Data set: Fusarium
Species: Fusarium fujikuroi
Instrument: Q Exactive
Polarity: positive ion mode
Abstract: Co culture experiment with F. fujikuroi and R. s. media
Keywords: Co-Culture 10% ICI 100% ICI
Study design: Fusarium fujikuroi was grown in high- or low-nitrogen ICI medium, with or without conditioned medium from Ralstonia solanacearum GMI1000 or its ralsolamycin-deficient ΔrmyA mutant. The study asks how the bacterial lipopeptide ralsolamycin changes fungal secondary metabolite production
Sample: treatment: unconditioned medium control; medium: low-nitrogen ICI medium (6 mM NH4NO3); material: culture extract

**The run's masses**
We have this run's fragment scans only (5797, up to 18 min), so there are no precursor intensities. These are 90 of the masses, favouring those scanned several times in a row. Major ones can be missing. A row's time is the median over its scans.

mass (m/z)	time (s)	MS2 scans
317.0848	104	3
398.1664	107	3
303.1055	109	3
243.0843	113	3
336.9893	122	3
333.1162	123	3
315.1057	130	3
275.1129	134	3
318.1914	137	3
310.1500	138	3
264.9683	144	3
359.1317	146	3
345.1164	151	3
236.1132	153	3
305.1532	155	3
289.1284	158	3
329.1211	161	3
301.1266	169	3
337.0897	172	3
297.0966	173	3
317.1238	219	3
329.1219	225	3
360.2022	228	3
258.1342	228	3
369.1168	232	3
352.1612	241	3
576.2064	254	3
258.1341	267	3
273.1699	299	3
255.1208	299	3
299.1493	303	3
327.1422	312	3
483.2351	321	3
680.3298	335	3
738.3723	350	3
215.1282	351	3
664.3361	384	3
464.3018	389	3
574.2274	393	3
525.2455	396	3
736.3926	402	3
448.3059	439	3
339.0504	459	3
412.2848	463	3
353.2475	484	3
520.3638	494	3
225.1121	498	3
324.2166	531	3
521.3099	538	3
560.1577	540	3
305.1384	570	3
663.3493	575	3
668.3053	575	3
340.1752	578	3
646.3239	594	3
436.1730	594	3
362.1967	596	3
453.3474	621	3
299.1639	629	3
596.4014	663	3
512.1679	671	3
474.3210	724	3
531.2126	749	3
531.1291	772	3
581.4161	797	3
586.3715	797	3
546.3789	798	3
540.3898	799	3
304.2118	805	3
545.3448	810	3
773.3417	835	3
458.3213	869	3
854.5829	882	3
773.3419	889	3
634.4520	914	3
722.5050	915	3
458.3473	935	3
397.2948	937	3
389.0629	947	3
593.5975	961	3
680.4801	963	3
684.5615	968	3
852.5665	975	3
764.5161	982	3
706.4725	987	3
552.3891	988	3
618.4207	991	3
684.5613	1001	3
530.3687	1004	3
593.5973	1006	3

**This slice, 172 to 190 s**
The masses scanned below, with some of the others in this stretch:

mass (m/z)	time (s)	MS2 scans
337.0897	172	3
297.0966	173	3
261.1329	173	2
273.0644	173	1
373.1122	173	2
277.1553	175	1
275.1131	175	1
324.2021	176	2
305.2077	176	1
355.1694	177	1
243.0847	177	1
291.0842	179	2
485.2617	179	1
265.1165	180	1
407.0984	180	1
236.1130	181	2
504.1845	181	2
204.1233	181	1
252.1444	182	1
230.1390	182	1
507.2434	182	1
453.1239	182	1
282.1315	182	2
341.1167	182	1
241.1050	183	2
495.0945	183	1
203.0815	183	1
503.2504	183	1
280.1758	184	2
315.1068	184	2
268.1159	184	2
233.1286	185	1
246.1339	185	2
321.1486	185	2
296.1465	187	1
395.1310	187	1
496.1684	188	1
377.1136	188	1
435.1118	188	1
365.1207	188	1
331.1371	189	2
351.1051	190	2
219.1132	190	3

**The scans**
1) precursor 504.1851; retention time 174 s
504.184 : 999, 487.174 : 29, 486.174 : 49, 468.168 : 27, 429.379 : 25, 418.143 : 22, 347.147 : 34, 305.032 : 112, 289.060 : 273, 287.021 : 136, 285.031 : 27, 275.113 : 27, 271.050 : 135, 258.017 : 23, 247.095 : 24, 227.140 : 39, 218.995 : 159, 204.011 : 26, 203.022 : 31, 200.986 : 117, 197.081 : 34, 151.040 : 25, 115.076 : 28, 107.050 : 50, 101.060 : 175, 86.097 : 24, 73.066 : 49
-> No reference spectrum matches. Formula: undetermined. Low-mass fragments fit 115.076 C6H11O2+, 107.050 C7H7O+, 101.060 C5H9O2+, 86.097 C5H12N+, 73.066 C4H9O+.

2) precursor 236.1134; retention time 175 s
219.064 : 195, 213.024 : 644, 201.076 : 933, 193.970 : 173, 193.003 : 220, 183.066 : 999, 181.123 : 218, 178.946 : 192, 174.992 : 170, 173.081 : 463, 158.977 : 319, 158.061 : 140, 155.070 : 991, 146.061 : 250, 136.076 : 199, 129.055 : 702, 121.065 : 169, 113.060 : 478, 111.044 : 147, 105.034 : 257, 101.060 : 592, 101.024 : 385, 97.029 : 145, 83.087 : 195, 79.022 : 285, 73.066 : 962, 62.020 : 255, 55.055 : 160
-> Fragment formulas: 183.066 C9H11O4+, 155.070 C8H11O3+, 73.066 C4H9O+. Tentative composition C9H18NO6+.

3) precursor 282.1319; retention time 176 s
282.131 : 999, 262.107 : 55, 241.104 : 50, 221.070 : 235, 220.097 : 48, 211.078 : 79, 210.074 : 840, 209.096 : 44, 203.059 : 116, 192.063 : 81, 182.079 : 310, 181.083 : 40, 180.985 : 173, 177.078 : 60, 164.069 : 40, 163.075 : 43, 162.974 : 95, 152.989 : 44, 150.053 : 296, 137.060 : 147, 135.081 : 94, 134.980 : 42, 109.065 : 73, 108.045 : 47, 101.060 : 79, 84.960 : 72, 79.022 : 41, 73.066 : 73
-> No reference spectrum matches. Formula: undetermined. Low-mass fragments fit 109.065 C7H9O+, 101.060 C5H9O2+, 73.066 C4H9O+.

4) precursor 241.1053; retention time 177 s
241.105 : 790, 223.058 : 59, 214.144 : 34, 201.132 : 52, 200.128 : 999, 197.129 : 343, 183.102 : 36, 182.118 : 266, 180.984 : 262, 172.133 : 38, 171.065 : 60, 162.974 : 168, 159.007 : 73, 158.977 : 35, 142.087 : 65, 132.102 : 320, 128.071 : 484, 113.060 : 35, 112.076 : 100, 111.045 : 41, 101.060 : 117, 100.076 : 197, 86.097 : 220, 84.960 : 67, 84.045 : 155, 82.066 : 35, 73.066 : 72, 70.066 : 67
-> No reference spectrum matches. Formula: undetermined. Low-mass fragments fit 101.060 C5H9O2+, 100.076 C5H10NO+, 86.097 C5H12N+, 84.045 C4H6NO+, 73.066 C4H9O+. Commonly read as 86.097 (leucine or isoleucine immonium), 84.045 (glutamate or glutamine fragment), though other structures fit.

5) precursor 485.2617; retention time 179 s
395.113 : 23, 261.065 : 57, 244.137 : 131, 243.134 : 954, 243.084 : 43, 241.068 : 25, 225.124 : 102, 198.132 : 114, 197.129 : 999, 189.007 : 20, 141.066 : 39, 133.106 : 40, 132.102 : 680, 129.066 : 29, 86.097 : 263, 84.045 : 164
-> Fragment formulas: 243.134 C11H19N2O4+, 197.129 C10H17N2O2+, 132.102 C6H14NO2+. Tentative composition C22H37N4O8+.

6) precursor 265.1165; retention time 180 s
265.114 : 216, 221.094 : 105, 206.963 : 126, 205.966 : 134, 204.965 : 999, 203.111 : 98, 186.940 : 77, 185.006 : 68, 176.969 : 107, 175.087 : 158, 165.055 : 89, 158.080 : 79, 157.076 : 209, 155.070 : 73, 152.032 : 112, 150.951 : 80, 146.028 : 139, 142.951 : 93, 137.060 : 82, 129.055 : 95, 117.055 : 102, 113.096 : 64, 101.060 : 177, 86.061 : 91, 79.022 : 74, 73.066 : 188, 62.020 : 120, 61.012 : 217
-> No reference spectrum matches. Formula: undetermined. Low-mass fragments fit 157.076 C10H9N2+, 129.055 C6H9O3+, 117.055 C5H9O3+, 101.060 C5H9O2+, 73.066 C4H9O+.

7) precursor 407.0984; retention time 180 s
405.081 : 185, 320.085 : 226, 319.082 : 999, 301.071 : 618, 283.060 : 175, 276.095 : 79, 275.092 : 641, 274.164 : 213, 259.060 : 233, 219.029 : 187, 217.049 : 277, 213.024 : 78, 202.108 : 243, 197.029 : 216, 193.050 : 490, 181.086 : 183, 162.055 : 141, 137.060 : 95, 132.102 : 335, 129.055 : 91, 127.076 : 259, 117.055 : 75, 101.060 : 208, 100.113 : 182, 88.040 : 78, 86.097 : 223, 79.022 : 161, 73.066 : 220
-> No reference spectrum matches. Formula: undetermined. Low-mass fragments fit 101.060 C5H9O2+, 100.113 C6H14N+, 88.040 C3H6NO2+, 86.097 C5H12N+, 73.066 C4H9O+. Commonly read as 86.097 (leucine or isoleucine immonium), though other structures fit.

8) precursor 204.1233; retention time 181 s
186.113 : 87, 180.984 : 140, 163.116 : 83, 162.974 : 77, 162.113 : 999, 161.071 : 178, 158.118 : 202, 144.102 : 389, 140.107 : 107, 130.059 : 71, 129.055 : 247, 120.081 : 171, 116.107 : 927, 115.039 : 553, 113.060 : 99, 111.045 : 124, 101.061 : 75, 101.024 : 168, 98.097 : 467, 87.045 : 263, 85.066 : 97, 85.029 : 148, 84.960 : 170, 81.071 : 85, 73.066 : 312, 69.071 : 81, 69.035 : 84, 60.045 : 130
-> Peaks explained: 162.113 C7H16NO3+, 116.107 C6H14NO+, 115.039 C5H7O3+, 98.097 C6H12N+. The ion is C9H18NO4+. Class: Carboxylic acids and derivatives.

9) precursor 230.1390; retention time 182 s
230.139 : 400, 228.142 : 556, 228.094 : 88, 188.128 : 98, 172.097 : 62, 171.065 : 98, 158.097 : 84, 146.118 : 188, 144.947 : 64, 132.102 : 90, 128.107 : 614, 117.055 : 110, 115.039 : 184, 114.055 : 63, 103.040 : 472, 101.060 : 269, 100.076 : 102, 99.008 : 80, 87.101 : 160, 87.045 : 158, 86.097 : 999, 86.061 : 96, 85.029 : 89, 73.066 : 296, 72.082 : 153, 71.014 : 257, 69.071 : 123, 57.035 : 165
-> Tentative composition C11H20NO4+. The call may need more than this one scan.
Possible structures for C11H19NO4 [M+H]+ (probability):
  4-methyl-2-(4-oxopentanoylamino)pentanoic acid, CC(=O)CCC(=O)NC(CC(C)C)C(=O)O (13%)
  other (87%)

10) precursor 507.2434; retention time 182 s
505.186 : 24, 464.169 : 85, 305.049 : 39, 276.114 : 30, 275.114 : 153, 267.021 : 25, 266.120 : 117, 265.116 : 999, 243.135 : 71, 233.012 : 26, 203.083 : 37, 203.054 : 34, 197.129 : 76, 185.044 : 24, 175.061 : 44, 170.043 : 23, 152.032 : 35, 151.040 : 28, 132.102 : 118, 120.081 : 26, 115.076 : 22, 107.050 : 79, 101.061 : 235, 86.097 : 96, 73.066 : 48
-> Tentative composition C22H36N4NaO8+. Another ion of the same compound would help confirm this.

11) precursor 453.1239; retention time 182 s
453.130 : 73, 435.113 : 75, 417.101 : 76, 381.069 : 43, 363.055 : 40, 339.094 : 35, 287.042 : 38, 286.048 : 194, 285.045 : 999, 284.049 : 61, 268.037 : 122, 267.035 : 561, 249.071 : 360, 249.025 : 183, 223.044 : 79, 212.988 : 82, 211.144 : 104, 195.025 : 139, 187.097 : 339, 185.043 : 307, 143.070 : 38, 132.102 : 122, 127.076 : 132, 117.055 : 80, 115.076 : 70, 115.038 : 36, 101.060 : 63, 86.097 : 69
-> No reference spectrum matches. Tentative formulas, best first: C20H26N2O6PS+ 0.12; C22H21N4O5S+ 0.08. Low-mass fragments fit 127.076 C7H11O2+, 117.055 C5H9O3+, 101.060 C5H9O2+, 86.097 C5H12N+.

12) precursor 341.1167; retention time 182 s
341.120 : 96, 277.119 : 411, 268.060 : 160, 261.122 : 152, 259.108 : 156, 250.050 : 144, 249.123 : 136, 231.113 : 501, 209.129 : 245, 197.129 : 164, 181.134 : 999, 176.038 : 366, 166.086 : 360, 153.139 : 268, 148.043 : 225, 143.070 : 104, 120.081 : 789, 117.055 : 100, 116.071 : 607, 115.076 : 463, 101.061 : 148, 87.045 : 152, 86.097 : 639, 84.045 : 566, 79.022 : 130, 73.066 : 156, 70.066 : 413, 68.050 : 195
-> Fragment formulas: 181.134 C10H17N2O+, 120.081 C8H10N+, 116.071 C5H10NO2+, 86.097 C5H12N+. Likely formula C15H20N2O5S ([M+H]+, ion C15H21N2O5S+).
Possible structures for C15H20N2O5S [M+H]+ (probability):
  CS(=O)CCC(NC=O)C(=O)NC(Cc1ccccc1)C(=O)O (in silico) (16%)
  other (84%)

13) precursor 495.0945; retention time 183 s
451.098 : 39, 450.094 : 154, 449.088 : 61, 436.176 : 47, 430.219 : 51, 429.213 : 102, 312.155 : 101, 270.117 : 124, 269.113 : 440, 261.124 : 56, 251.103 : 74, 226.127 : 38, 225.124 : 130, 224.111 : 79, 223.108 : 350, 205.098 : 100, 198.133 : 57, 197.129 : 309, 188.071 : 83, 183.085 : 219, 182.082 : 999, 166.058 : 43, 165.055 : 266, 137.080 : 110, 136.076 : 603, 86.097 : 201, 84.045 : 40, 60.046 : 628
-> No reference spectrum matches. Formula: undetermined. Low-mass fragments fit 86.097 C5H12N+, 60.046 C2H6NO+. Commonly read as 86.097 (leucine or isoleucine immonium), though other structures fit.

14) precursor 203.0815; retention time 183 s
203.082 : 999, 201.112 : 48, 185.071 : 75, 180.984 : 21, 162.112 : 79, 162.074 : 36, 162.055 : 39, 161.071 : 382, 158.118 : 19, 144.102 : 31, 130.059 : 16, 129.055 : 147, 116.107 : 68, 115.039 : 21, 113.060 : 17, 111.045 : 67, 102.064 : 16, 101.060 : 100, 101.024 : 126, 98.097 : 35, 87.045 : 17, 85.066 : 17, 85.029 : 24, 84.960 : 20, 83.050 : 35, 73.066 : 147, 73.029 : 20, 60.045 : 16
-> Fragments: 185.071 C11H9N2O+, 161.071 C9H9N2O+, 111.045 C6H7O2+. Likely formula C11H10N2O2 ([M+H]+, ion C11H11N2O2+).

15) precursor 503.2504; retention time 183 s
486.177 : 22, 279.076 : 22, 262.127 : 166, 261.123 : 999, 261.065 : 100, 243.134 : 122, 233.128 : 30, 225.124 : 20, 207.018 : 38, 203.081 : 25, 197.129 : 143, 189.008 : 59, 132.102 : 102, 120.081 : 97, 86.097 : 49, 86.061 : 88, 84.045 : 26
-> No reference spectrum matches. Formula: undetermined. Low-mass fragments fit 120.081 C8H10N+, 86.061 C4H8NO+.

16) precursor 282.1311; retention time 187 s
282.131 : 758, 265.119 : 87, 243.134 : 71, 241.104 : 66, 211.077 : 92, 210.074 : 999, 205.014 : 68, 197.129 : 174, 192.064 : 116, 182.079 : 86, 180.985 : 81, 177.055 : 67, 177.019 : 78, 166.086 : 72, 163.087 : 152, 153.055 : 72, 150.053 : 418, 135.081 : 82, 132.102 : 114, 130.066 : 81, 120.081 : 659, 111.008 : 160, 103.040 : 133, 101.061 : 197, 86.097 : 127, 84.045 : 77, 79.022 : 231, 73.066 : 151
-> Assigned ions: 210.074 C8H13NNaO4+, 150.053 C6H9NNaO2+, 120.081 C8H10N+. Tentative composition C12H21NNaO5+. Class: Carboxylic acids and derivatives.
Possible structures for C12H21NO5 [M+Na]+ (probability):
  Celgosivir, CCCC(=O)OC1CN2CCC(O)C2C(O)C1O (21%)
  other (79%)

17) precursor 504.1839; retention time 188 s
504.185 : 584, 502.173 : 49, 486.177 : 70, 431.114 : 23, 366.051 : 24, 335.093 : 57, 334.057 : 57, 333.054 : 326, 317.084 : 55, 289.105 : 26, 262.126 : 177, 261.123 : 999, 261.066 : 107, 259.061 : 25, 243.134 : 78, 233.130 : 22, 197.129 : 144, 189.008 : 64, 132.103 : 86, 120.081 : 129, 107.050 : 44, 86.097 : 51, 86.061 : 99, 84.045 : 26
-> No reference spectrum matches. Formula: undetermined. Low-mass fragments fit 132.103 C6H14NO2+, 120.081 C8H10N+, 86.097 C5H12N+, 86.061 C4H8NO+.

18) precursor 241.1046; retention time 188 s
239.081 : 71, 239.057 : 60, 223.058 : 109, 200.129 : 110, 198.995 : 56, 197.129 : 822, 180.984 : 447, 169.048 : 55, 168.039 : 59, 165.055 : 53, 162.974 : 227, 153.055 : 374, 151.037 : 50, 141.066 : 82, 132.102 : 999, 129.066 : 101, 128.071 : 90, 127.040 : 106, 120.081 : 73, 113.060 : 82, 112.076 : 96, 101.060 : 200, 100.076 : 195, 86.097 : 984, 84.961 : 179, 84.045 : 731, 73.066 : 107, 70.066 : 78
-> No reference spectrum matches. Formula: undetermined. Low-mass fragments fit 113.060 C6H9O2+, 112.076 C6H10NO+, 101.060 C5H9O2+, 73.066 C4H9O+.

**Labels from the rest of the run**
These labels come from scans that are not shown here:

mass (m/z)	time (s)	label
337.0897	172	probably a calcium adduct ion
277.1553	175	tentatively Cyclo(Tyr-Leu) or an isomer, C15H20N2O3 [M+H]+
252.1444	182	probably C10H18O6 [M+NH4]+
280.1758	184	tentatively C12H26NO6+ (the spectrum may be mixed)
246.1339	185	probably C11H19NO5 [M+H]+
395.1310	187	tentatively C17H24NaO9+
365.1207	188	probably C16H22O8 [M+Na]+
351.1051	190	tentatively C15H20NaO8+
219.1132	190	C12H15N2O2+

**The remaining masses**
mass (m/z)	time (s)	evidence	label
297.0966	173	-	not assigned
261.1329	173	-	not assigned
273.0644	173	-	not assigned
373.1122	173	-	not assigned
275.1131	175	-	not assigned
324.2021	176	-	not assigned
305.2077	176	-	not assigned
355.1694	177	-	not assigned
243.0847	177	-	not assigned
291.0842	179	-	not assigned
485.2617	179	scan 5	tentatively C22H37N4O8+
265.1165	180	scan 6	not assigned
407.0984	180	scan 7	not assigned
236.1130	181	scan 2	tentatively C9H18NO6+
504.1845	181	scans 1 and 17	not assigned
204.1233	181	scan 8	C9H18NO4+
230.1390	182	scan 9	tentatively C11H20NO4+
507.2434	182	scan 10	tentatively C22H36N4NaO8+
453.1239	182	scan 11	not assigned
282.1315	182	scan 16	tentatively C12H21NNaO5+
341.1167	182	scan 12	probably C15H20N2O5S [M+H]+
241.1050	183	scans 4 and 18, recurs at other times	not assigned (perhaps background, or a peak's tail)
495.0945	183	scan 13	not assigned
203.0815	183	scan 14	probably C11H10N2O2 [M+H]+
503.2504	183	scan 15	not assigned
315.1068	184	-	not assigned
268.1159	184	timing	probably [M+Na]+ of the molecule that gives 246.1339 (C11H19NO5)
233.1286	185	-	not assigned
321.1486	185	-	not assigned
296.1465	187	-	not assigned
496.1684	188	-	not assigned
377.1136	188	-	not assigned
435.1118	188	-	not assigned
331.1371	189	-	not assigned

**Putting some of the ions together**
- At 185 s, 2 masses probably come from one molecule, C11H19NO5: 246.1339 [M+H]+ and 268.1159 [M+Na]+.